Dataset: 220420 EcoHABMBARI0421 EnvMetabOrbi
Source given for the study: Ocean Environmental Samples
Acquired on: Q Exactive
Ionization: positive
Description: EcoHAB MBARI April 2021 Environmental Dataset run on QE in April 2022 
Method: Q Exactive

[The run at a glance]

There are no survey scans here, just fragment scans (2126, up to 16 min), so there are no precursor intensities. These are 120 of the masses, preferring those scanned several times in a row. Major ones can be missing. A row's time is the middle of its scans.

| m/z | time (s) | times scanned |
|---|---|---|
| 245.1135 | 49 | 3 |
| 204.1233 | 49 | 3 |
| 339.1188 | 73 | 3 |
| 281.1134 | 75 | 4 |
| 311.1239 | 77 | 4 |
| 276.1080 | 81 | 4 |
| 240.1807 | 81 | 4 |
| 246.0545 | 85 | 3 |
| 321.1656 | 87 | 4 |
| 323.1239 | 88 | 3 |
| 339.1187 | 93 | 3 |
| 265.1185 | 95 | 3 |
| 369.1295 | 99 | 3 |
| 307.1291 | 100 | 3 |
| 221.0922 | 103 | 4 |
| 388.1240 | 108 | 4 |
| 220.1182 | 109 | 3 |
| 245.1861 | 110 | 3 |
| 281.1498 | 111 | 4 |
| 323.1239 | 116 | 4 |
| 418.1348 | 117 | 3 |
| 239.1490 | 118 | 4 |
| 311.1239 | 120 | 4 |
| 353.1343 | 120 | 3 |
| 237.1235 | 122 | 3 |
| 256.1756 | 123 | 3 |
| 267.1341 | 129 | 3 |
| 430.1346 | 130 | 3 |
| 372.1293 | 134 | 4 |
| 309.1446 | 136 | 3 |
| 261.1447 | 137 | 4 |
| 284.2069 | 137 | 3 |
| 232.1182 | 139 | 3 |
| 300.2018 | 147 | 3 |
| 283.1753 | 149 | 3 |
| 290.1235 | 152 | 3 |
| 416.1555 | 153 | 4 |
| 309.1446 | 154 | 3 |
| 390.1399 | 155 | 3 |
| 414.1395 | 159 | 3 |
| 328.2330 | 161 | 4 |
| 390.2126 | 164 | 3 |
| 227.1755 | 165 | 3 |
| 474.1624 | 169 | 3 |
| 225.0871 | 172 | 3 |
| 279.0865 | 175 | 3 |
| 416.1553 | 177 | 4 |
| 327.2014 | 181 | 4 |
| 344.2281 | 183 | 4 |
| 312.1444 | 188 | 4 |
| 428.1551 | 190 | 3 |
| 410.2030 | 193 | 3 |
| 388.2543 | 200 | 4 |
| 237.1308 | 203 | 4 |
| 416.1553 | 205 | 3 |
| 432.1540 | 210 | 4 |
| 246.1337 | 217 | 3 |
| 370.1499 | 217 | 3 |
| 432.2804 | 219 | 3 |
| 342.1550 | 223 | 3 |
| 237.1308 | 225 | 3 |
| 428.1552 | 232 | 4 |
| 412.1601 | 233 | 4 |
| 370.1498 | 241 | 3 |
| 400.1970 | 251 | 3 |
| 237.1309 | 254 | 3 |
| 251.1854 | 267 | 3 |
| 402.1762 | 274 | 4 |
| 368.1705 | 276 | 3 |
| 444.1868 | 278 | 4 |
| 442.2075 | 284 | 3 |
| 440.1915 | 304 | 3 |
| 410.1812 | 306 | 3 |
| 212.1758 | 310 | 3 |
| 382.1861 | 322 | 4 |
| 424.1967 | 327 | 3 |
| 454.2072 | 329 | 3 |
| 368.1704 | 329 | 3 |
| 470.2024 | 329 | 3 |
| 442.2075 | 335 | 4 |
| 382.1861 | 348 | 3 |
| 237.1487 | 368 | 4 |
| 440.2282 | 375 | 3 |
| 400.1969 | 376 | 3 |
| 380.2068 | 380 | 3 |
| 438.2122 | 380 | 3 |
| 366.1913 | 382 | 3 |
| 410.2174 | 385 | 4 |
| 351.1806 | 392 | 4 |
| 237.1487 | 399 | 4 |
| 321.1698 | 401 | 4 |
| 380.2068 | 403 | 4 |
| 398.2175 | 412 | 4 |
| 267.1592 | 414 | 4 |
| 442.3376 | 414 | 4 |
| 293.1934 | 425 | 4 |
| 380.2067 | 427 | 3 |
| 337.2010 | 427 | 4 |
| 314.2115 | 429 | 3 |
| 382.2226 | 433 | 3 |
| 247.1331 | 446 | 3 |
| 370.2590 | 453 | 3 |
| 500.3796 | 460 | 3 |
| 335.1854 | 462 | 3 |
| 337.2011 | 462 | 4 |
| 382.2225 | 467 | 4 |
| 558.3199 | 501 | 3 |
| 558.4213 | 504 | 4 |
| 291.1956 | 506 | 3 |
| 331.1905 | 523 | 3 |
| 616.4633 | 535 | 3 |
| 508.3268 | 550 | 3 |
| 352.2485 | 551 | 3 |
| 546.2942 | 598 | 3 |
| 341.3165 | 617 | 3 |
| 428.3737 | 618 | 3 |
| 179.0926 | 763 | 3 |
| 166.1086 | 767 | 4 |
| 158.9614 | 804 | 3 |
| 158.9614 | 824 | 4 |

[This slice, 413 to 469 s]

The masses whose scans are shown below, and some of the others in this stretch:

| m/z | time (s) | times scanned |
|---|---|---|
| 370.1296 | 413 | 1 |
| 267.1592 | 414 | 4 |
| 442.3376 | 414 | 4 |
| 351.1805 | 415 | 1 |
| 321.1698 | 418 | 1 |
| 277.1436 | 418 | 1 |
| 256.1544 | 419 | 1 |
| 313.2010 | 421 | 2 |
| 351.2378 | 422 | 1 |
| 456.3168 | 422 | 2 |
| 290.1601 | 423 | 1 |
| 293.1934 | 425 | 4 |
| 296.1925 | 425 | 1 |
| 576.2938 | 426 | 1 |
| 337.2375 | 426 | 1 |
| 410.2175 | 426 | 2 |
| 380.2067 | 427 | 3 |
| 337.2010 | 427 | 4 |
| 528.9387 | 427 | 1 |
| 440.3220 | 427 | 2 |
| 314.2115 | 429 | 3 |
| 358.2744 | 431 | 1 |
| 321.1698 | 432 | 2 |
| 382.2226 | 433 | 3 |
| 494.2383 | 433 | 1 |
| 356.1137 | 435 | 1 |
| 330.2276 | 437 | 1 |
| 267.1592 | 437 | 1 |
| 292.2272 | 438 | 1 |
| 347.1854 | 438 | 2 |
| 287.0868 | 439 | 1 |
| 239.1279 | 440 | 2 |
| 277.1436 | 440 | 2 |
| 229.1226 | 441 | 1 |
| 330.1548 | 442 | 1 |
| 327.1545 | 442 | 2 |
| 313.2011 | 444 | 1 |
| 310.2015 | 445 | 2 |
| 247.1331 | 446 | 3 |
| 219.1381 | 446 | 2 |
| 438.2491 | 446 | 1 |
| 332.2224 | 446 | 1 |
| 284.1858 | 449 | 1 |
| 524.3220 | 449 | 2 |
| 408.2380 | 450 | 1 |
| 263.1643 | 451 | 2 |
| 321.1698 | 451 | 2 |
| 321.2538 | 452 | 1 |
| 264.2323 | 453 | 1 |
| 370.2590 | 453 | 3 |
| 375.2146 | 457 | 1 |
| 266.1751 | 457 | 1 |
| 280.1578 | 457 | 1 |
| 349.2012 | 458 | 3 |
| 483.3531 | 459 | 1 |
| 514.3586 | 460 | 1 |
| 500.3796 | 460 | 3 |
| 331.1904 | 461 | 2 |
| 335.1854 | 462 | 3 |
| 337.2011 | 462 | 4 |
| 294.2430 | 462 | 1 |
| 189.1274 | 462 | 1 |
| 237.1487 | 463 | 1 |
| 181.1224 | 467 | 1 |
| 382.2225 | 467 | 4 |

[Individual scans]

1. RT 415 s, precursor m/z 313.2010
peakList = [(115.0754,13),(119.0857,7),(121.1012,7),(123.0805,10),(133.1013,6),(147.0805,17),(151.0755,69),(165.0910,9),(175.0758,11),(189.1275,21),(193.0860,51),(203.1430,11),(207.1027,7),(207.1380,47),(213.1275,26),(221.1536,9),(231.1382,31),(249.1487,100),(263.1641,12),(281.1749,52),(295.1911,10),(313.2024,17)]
Ion C17H29O5+, likely [M+H]+ of C17H28O5; structure open. Estimated probability 0.83.
Peaks: 115.0754 C6H11O2+; 119.0857 C9H11+; 121.1012 C9H13+; 123.0805 C8H11O+; 133.1013 C10H13+; 147.0805 C10H11O+; 151.0755 C9H11O2+; 165.0910 C10H13O2+; 203.1430 C14H19O+; 207.1380 C13H19O2+; 213.1275 C15H17O+; 221.1536 C14H21O2+ (C3H8O3 lost); 231.1382 C15H19O2+; 249.1487 C15H21O3+; 263.1641 C16H23O3+; 281.1749 C16H25O4+ (CH4O lost); 295.1911 C17H27O4+ (H2O lost); 313.2024 precursor
Candidates for C17H28O5 [M+H]+, with the chance of each: Arteether, CCOC1OC2OC3(C)CCC4C(C)CCC(C1C)C24OO3: 11%; methyl 9-(2-methoxy-3,4-dimethyl-5-oxofuran-2-yl)nonanoate, COC(=O)CCCCCCCCC1(OC)OC(=O)C(C)=C1C: 10%; something else: 79%

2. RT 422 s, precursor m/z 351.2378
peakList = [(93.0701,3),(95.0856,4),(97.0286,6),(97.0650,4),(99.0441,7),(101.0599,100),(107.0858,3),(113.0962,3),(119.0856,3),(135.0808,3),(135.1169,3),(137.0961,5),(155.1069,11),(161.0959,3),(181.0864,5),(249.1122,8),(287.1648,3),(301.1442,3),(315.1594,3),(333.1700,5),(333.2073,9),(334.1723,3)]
Best ion formula, uncertain: C17H35O7+. A better scan would help confirm this. Estimated probability 0.82.
Peaks: 95.0856 C7H11+; 97.0286 C5H5O2+; 99.0441 C5H7O2+; 101.0599 C5H9O2+; 137.0961 C9H13O+; 155.1069 C9H15O2+; 181.0864 C10H13O3+

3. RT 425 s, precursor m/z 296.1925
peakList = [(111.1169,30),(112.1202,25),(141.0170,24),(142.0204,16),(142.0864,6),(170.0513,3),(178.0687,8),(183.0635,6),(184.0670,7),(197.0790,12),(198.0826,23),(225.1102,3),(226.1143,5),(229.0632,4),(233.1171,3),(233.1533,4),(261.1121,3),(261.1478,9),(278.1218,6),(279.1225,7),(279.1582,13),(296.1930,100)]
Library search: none. No confident formula.

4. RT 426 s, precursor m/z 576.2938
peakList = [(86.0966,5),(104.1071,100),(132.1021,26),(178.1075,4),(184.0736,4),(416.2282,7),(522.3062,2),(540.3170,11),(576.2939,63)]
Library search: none. No confident formula. Precursor loses HCl to 540.3170. Low-mass fragments fit 132.1021 C6H14NO2+, 104.1071 C5H14NO+.

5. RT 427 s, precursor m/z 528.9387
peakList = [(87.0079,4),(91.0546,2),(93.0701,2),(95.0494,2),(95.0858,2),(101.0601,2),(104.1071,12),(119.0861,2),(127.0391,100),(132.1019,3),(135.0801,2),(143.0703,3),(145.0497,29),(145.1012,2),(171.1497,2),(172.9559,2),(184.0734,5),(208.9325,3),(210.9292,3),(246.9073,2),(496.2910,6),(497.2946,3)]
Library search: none. No confident formula. Low-mass fragments fit 145.0497 C6H9O4+, 127.0391 C6H7O3+, 104.1071 C5H14NO+.

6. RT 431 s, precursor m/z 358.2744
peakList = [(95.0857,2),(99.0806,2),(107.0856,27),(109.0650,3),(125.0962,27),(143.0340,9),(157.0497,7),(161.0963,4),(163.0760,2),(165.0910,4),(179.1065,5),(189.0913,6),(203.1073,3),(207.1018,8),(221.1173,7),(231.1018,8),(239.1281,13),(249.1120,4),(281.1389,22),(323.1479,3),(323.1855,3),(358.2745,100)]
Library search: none. No confident formula. Low-mass fragments fit 157.0497 C7H9O4+, 143.0340 C6H7O4+, 125.0962 C8H13O+, 109.0650 C7H9O+, 107.0856 C8H11+, 99.0806 C6H11O+, 95.0857 C7H11+.

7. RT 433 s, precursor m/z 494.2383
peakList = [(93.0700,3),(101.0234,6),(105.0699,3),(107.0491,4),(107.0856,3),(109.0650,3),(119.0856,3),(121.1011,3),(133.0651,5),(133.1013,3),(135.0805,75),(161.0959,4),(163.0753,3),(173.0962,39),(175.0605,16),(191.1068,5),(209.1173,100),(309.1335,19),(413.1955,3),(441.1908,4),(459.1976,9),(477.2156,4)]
Ion C25H36NO9+, likely [M+NH4]+ of C25H32O9; structure open. Estimated probability 0.99. Likely class: Benzene and substituted derivatives.
Peaks: 101.0234 C4H5O3+; 133.0651 C9H9O+; 135.0805 C9H11O+; 161.0959 C11H13O+; 173.0962 C12H13O+; 175.0605 C7H11O5+; 191.1068 C12H15O2+; 209.1173 C12H17O3+; 309.1335 C16H21O6+; 441.1908 C25H29O7+ (2 H2O + NH3 lost)

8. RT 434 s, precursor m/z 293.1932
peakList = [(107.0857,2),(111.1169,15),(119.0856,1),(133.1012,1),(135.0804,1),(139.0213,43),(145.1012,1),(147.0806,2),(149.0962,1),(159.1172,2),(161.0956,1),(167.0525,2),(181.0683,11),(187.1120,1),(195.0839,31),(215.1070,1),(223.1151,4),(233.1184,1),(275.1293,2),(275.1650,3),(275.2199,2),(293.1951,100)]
Composition C18H29OS+; not identified further. A better scan would help confirm this. Estimated probability 0.96.
Peaks: 107.0857 C8H11+; 111.1169 C8H15+; 139.0213 C7H7OS+; 147.0806 C10H11O+; 167.0525 C9H11OS+; 181.0683 C10H13OS+; 195.0839 C11H15OS+ (C7H14 lost); 223.1151 C13H19OS+ (C5H10 lost); 293.1951 precursor

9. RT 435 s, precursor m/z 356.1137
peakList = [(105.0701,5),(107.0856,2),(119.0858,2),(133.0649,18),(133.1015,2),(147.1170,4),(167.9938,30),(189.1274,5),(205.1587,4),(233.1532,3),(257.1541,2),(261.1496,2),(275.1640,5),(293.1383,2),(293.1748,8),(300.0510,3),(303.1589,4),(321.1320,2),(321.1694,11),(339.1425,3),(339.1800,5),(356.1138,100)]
Probably not a sample metabolite as such: calcium adduct ion, CaC12H27NO6Cl+. Estimated probability 0.62.

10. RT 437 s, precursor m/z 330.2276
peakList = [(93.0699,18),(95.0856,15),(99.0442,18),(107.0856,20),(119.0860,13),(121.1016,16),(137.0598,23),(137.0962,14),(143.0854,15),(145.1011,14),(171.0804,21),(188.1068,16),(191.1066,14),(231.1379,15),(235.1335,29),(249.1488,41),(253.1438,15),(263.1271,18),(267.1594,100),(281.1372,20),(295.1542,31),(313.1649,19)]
Ion C17H32NO5+, likely [M+NH4]+ of C17H28O5; structure open. Estimated probability 0.86.
Peaks: 93.0699 C7H9+; 95.0856 C7H11+; 99.0442 C5H7O2+; 107.0856 C8H11+; 119.0860 C9H11+; 121.1016 C9H13+; 137.0598 C8H9O2+; 137.0962 C9H13O+; 143.0854 C11H11+; 145.1011 C11H13+; 171.0804 C12H11O+; 231.1379 C15H19O2+; 235.1335 C14H19O3+; 249.1488 C15H21O3+; 253.1438 C14H21O4+; 267.1594 C15H23O4+

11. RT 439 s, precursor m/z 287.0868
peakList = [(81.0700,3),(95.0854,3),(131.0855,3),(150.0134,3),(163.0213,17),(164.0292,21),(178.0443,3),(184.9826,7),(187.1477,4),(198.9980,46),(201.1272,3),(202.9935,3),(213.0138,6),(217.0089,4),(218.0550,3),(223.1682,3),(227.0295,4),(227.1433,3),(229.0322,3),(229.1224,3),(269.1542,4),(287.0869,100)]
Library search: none. Candidate ion formulas, none certain: C14H20ClO2S+, score 0.13. Low-mass fragments fit 81.0700 C6H9+.

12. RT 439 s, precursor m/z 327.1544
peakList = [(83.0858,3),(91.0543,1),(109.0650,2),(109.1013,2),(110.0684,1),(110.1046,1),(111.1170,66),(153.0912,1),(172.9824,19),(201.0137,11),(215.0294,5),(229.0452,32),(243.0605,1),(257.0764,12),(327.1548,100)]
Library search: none. Candidate ion formulas, none certain: C18H28ClOS+, score 0.11. Low-mass fragments fit 111.1170 C8H15+.

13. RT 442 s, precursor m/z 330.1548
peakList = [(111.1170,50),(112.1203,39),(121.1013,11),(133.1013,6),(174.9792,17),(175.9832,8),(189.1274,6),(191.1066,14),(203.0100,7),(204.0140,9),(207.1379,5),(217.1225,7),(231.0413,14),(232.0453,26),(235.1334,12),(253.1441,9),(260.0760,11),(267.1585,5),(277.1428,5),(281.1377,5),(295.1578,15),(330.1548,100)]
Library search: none. No confident formula. Low-mass fragments fit 133.1013 C10H13+, 121.1013 C9H13+, 111.1170 C8H15+.

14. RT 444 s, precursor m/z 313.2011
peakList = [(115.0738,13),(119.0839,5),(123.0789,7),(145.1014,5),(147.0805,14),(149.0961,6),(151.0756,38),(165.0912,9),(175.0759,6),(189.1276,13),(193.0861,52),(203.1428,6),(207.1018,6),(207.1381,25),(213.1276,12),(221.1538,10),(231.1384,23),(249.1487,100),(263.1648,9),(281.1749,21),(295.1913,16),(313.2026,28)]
Ion C17H29O5+, likely [M+H]+ of C17H28O5; structure open. Estimated probability 0.83.
Peaks: 145.1014 C11H13+; 147.0805 C10H11O+; 149.0961 C10H13O+; 151.0756 C9H11O2+; 165.0912 C10H13O2+; 203.1428 C14H19O+; 207.1381 C13H19O2+; 213.1276 C15H17O+; 221.1538 C14H21O2+ (C3H8O3 lost); 231.1384 C15H19O2+; 249.1487 C15H21O3+; 263.1648 C16H23O3+; 281.1749 C16H25O4+ (CH4O lost); 295.1913 C17H27O4+ (H2O lost); 313.2026 precursor
Candidates for C17H28O5 [M+H]+, with the chance of each: Arteether, CCOC1OC2OC3(C)CCC4C(C)CCC(C1C)C24OO3: 11%; methyl 9-(2-methoxy-3,4-dimethyl-5-oxofuran-2-yl)nonanoate, COC(=O)CCCCCCCCC1(OC)OC(=O)C(C)=C1C: 10%; something else: 79%

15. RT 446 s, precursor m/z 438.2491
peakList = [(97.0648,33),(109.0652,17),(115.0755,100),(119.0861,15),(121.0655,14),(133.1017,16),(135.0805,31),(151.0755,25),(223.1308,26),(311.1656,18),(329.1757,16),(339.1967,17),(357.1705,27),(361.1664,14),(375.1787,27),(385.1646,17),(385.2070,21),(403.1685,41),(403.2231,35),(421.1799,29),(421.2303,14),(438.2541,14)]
Best ion formula, uncertain: C23H36NO7+. Estimated probability 0.82.
Peaks: 97.0648 C6H9O+; 109.0652 C7H9O+; 115.0755 C6H11O2+; 119.0861 C9H11+; 121.0655 C8H9O+; 133.1017 C10H13+; 135.0805 C9H11O+; 151.0755 C9H11O2+; 329.1757 C20H25O4+; 339.1967 C22H27O3+; 357.1705 C21H25O5+; 438.2541 precursor

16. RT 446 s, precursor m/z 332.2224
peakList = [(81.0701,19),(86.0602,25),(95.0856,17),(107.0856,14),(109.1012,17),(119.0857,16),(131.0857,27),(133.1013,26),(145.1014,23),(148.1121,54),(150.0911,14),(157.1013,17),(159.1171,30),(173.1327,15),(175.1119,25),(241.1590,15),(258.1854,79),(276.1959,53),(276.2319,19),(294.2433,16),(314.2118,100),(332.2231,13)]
Composition C20H30NO3+; not identified further. Estimated probability 0.99.
Peaks: 81.0701 C6H9+; 86.0602 C4H8NO+; 95.0856 C7H11+; 107.0856 C8H11+; 109.1012 C8H13+; 119.0857 C9H11+; 131.0857 C10H11+; 133.1013 C10H13+; 145.1014 C11H13+; 148.1121 C10H14N+; 150.0911 C9H12NO+; 157.1013 C12H13+; 159.1171 C12H15+; 173.1327 C13H17+; 175.1119 C12H15O+; 241.1590 C17H21O+ (C3H9NO2 lost); 258.1854 C17H24NO+ (C3H6O2 lost); 276.1959 C17H26NO2+ (C3H4O lost); 276.2319 C18H30NO+ (C2O2 lost); 314.2118 C20H28NO2+ (H2O lost); 332.2231 precursor

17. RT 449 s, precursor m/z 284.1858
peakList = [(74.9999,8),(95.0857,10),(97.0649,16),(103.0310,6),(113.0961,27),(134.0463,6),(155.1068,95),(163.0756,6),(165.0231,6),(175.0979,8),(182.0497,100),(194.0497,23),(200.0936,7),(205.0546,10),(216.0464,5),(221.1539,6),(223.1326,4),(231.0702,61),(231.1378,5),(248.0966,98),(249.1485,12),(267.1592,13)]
Ion C15H26NO4+, likely [M+NH4]+ of C15H22O4; structure open.

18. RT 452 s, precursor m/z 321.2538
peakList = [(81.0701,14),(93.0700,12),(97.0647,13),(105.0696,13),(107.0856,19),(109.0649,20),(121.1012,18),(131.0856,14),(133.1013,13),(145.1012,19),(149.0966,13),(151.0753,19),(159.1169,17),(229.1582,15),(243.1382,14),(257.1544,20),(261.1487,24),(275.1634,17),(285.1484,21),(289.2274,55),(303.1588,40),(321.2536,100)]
Best ion formula, uncertain: C19H33N2O2+. Estimated probability 0.80.
Peaks: 81.0701 C6H9+; 93.0700 C7H9+; 97.0647 C6H9O+; 105.0696 C8H9+; 107.0856 C8H11+; 109.0649 C7H9O+; 121.1012 C9H13+; 131.0856 C10H11+; 133.1013 C10H13+; 145.1012 C11H13+; 149.0966 C10H13O+; 151.0753 C9H11O2+; 159.1169 C12H15+; 229.1582 C16H21O+; 289.2274 C18H29N2O+ (CH4O lost); 321.2536 precursor

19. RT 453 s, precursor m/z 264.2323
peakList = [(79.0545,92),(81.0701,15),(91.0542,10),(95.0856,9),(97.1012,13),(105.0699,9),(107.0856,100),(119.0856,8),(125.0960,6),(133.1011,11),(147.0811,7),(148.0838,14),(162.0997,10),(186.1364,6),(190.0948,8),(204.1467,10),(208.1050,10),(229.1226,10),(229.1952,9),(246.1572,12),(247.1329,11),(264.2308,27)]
Composition C17H30NO+; not identified further. Estimated probability 0.99.
Peaks: 79.0545 C6H7+; 81.0701 C6H9+; 91.0542 C7H7+; 95.0856 C7H11+; 97.1012 C7H13+; 105.0699 C8H9+; 107.0856 C8H11+; 119.0856 C9H11+; 125.0960 C8H13O+; 133.1011 C10H13+; 229.1952 C17H25+ (H2O + NH3 lost); 264.2308 precursor

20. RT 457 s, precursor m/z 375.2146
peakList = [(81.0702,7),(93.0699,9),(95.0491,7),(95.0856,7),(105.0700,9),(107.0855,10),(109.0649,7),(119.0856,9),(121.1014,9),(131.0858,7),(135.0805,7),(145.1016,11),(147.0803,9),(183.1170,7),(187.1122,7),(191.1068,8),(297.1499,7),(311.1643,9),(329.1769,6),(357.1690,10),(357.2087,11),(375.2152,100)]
Best ion formula, uncertain: C20H32NaO5+. Estimated probability 0.85.
Peaks: 81.0702 C6H9+; 93.0699 C7H9+; 95.0491 C6H7O+; 95.0856 C7H11+; 105.0700 C8H9+; 107.0855 C8H11+; 109.0649 C7H9O+; 119.0856 C9H11+; 121.1014 C9H13+; 131.0858 C10H11+; 135.0805 C9H11O+; 145.1016 C11H13+; 147.0803 C10H11O+; 183.1170 C14H15+; 187.1122 C13H15O+; 191.1068 C12H15O2+; 375.2152 precursor
Candidates for C20H32O5 [M+Na]+, with the chance of each: PGI2, CCCCCC(O)C=CC1C(O)CC2OC(=CCCCC(=O)O)CC21: 9%; something else: 91%

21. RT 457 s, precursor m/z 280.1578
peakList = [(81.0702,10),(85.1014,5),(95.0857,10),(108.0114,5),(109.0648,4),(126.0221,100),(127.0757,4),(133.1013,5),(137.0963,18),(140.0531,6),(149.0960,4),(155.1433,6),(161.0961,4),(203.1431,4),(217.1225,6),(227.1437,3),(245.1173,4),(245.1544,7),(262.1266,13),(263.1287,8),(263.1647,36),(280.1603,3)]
Likely Tau-C10:0, CCCCCCCCCC(=O)NCCS(=O)(=O)O or a close isomer (C12H25NO4S, [M+H]+). Estimated probability 0.78.
Peaks: 81.0702 C6H9+; 85.1014 C6H13+; 95.0857 C7H11+; 108.0114 C2H6NO2S+; 126.0221 C2H8NO3S+; 127.0757 C7H11O2+; 133.1013 C10H13+; 137.0963 C9H13O+; 140.0531 C7H10NS+; 149.0960 C10H13O+; 155.1433 C10H19O+; 161.0961 C11H13O+; 280.1603 precursor
Candidates for C12H25NO4S [M+H]+, with the chance of each: Tau-C10:0, CCCCCCCCCC(=O)NCCS(=O)(=O)O: 14%; something else: 86%

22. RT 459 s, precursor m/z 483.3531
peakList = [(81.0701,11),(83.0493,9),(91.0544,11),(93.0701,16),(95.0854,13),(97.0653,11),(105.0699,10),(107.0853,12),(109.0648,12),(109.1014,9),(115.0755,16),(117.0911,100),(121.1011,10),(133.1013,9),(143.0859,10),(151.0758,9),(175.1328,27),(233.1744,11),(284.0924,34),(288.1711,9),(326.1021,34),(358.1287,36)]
Likely PPG (8), CC(O)COC(C)COC(C)COC(C)COC(C)COC(C)COC(C)COC(C)CO or a close isomer (C24H50O9, [M+H]+). Estimated probability 0.85.
Peaks: 81.0701 C6H9+; 83.0493 C5H7O+; 91.0544 C7H7+; 93.0701 C7H9+; 95.0854 C7H11+; 97.0653 C6H9O+; 105.0699 C8H9+; 107.0853 C8H11+; 109.0648 C7H9O+; 109.1014 C8H13+; 115.0755 C6H11O2+; 117.0911 C6H13O2+; 121.1011 C9H13+; 133.1013 C10H13+; 143.0859 C11H11+; 151.0758 C9H11O2+; 175.1328 C9H19O3+; 233.1744 C12H25O4+
Candidates for C24H50O9 [M+H]+, with the chance of each: PPG (8), CC(O)COC(C)COC(C)COC(C)COC(C)COC(C)COC(C)COC(C)CO: 18%; something else: 82%

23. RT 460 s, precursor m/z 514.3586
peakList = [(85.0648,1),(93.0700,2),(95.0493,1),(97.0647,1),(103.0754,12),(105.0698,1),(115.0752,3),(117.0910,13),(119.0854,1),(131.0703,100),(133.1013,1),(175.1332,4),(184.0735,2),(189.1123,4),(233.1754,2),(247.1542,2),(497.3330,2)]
Ion C24H52NO10+, likely [M+NH4]+ of C24H48O10; structure open. Estimated probability 0.98.
Peaks: 103.0754 C5H11O2+; 117.0910 C6H13O2+; 131.0703 C6H11O3+; 175.1332 C9H19O3+
Candidates for C24H48O10 [M+NH4]+, with the chance of each: CC(O)COC(C)COC(C)COC(C)COC(C)COC(C)COC(C)COC(C)C(=O)O (in silico): 13%; CC(O)COC(C)COC(C)COC(C)COC(C)COC(C)COC(C)COCCC(=O)O: 10%; CC(O)COC(C)COC(C)COC(C)C(=O)OC(C)COC(C)COC(C)COC(C)CO: 4%; something else: 73%

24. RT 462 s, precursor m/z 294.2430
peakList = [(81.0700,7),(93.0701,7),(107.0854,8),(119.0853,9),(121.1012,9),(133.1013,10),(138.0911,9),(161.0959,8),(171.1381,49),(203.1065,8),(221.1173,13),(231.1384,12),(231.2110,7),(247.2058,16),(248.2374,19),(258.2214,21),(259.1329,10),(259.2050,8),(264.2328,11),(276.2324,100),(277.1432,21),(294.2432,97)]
Composition C18H32NO2+; not identified further. Estimated probability 0.98.
Peaks: 81.0700 C6H9+; 93.0701 C7H9+; 107.0854 C8H11+; 119.0853 C9H11+; 121.1012 C9H13+; 133.1013 C10H13+; 138.0911 C8H12NO+; 161.0959 C11H13O+; 171.1381 C10H19O2+; 231.2110 C17H27+ (CH5NO2 lost); 247.2058 C17H27O+ (CH5NO lost); 248.2374 C17H30N+ (CH2O2 lost); 258.2214 C18H28N+ (2 H2O lost); 259.2050 C18H27O+ (H2O + NH3 lost); 264.2328 C17H30NO+ (CH2O lost); 276.2324 C18H30NO+ (H2O lost); 294.2432 precursor

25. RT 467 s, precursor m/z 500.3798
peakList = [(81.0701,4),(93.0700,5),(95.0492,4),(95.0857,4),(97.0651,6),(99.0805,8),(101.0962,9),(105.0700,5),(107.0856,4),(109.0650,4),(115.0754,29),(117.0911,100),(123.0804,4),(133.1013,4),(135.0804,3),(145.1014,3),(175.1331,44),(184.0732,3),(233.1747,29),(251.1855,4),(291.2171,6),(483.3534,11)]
Comes out with scan 22, and together they fit one molecule, C24H50O9, as [M+H]+ there and [M+NH4]+ here. [M+NH4]+ of C24H50O9, probably PPG (8), CC(O)COC(C)COC(C)COC(C)COC(C)COC(C)COC(C)COC(C)CO. Estimated probability 0.74.
Peaks: 81.0701 C6H9+; 93.0700 C7H9+; 95.0857 C7H11+; 97.0651 C6H9O+; 99.0805 C6H11O+; 101.0962 C6H13O+; 105.0700 C8H9+; 109.0650 C7H9O+; 115.0754 C6H11O2+; 117.0911 C6H13O2+; 123.0804 C8H11O+; 175.1331 C9H19O3+; 233.1747 C12H25O4+; 483.3534 C24H51O9+ (NH3 lost)
Candidates for C24H50O9 [M+NH4]+, with the chance of each: PPG (8), CC(O)COC(C)COC(C)COC(C)COC(C)COC(C)COC(C)COC(C)CO: 74%; OCCCOCCCOCCCOCCCOCCCOCCCOCCCOCCCO: 5%; CC(O)COC(C)COC(C)COC(C)COCC(C)OCC(C)OCC(C)OCC(C)O: 4%; something else: 17%

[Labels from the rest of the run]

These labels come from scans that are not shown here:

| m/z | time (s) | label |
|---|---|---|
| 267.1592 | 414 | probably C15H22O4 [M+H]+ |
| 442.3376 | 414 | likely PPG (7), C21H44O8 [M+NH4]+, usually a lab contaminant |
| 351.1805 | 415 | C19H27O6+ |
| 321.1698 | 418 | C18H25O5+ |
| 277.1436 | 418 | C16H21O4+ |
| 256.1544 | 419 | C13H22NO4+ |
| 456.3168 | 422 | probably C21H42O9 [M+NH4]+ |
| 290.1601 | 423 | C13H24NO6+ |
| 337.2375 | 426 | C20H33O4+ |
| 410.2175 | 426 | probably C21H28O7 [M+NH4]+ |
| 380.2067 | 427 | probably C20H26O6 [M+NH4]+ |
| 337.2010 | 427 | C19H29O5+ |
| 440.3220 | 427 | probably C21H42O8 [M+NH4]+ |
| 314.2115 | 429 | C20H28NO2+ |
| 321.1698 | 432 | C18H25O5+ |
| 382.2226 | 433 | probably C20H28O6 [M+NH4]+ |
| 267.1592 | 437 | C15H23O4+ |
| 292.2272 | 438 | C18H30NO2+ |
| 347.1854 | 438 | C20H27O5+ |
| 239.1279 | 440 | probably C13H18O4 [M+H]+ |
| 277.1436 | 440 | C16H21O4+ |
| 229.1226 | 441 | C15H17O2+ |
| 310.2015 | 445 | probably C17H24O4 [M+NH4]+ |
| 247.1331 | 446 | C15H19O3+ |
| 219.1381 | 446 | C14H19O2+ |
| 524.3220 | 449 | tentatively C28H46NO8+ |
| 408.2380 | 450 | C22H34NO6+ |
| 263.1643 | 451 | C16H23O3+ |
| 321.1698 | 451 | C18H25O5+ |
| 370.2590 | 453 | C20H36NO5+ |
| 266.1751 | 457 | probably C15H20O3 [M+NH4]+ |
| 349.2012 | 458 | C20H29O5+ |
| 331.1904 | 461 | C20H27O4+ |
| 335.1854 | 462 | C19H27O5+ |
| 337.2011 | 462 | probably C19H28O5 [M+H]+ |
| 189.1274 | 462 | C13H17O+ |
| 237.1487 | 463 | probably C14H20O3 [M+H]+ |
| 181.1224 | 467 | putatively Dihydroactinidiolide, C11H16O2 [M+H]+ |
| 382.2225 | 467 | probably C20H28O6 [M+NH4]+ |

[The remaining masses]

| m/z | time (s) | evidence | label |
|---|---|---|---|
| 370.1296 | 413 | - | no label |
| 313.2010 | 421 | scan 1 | probably C17H28O5 [M+H]+ |
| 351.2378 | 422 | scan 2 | tentatively C17H35O7+ |
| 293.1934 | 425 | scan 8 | probably C18H29OS+ |
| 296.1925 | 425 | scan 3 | no label |
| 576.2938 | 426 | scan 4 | no label |
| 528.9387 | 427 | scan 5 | no label |
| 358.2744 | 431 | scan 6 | no label |
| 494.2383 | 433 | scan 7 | probably C25H32O9 [M+NH4]+ |
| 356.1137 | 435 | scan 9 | probably a calcium adduct ion |
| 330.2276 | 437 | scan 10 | probably C17H28O5 [M+NH4]+ |
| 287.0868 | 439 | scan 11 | no label |
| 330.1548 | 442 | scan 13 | no label |
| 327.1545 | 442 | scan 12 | no label |
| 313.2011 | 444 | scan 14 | probably C17H28O5 [M+H]+ |
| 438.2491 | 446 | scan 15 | tentatively C23H36NO7+ |
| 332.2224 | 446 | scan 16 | C20H30NO3+ |
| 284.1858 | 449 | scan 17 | probably C15H22O4 [M+NH4]+ |
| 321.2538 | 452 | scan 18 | tentatively C19H33N2O2+ |
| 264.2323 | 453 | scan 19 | C17H30NO+ |
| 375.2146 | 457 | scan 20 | tentatively C20H32NaO5+ |
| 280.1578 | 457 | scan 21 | likely Tau-C10:0 or an isomer, C12H25NO4S [M+H]+ |
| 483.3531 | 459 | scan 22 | likely PPG (8) or an isomer, C24H50O9 [M+H]+, usually a lab contaminant |
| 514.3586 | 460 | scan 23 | probably C24H48O10 [M+NH4]+ |
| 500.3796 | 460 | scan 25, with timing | probably [M+NH4]+ of the molecule that gives 483.3531 (likely PPG (8) or an isomer), usually a lab contaminant |
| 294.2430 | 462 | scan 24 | C18H32NO2+ |

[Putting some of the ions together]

- At 459 s, 2 masses probably come from one molecule, likely PPG (8) or an isomer (C24H50O9), usually a lab contaminant: 483.3531 [M+H]+ and 500.3796 [M+NH4]+.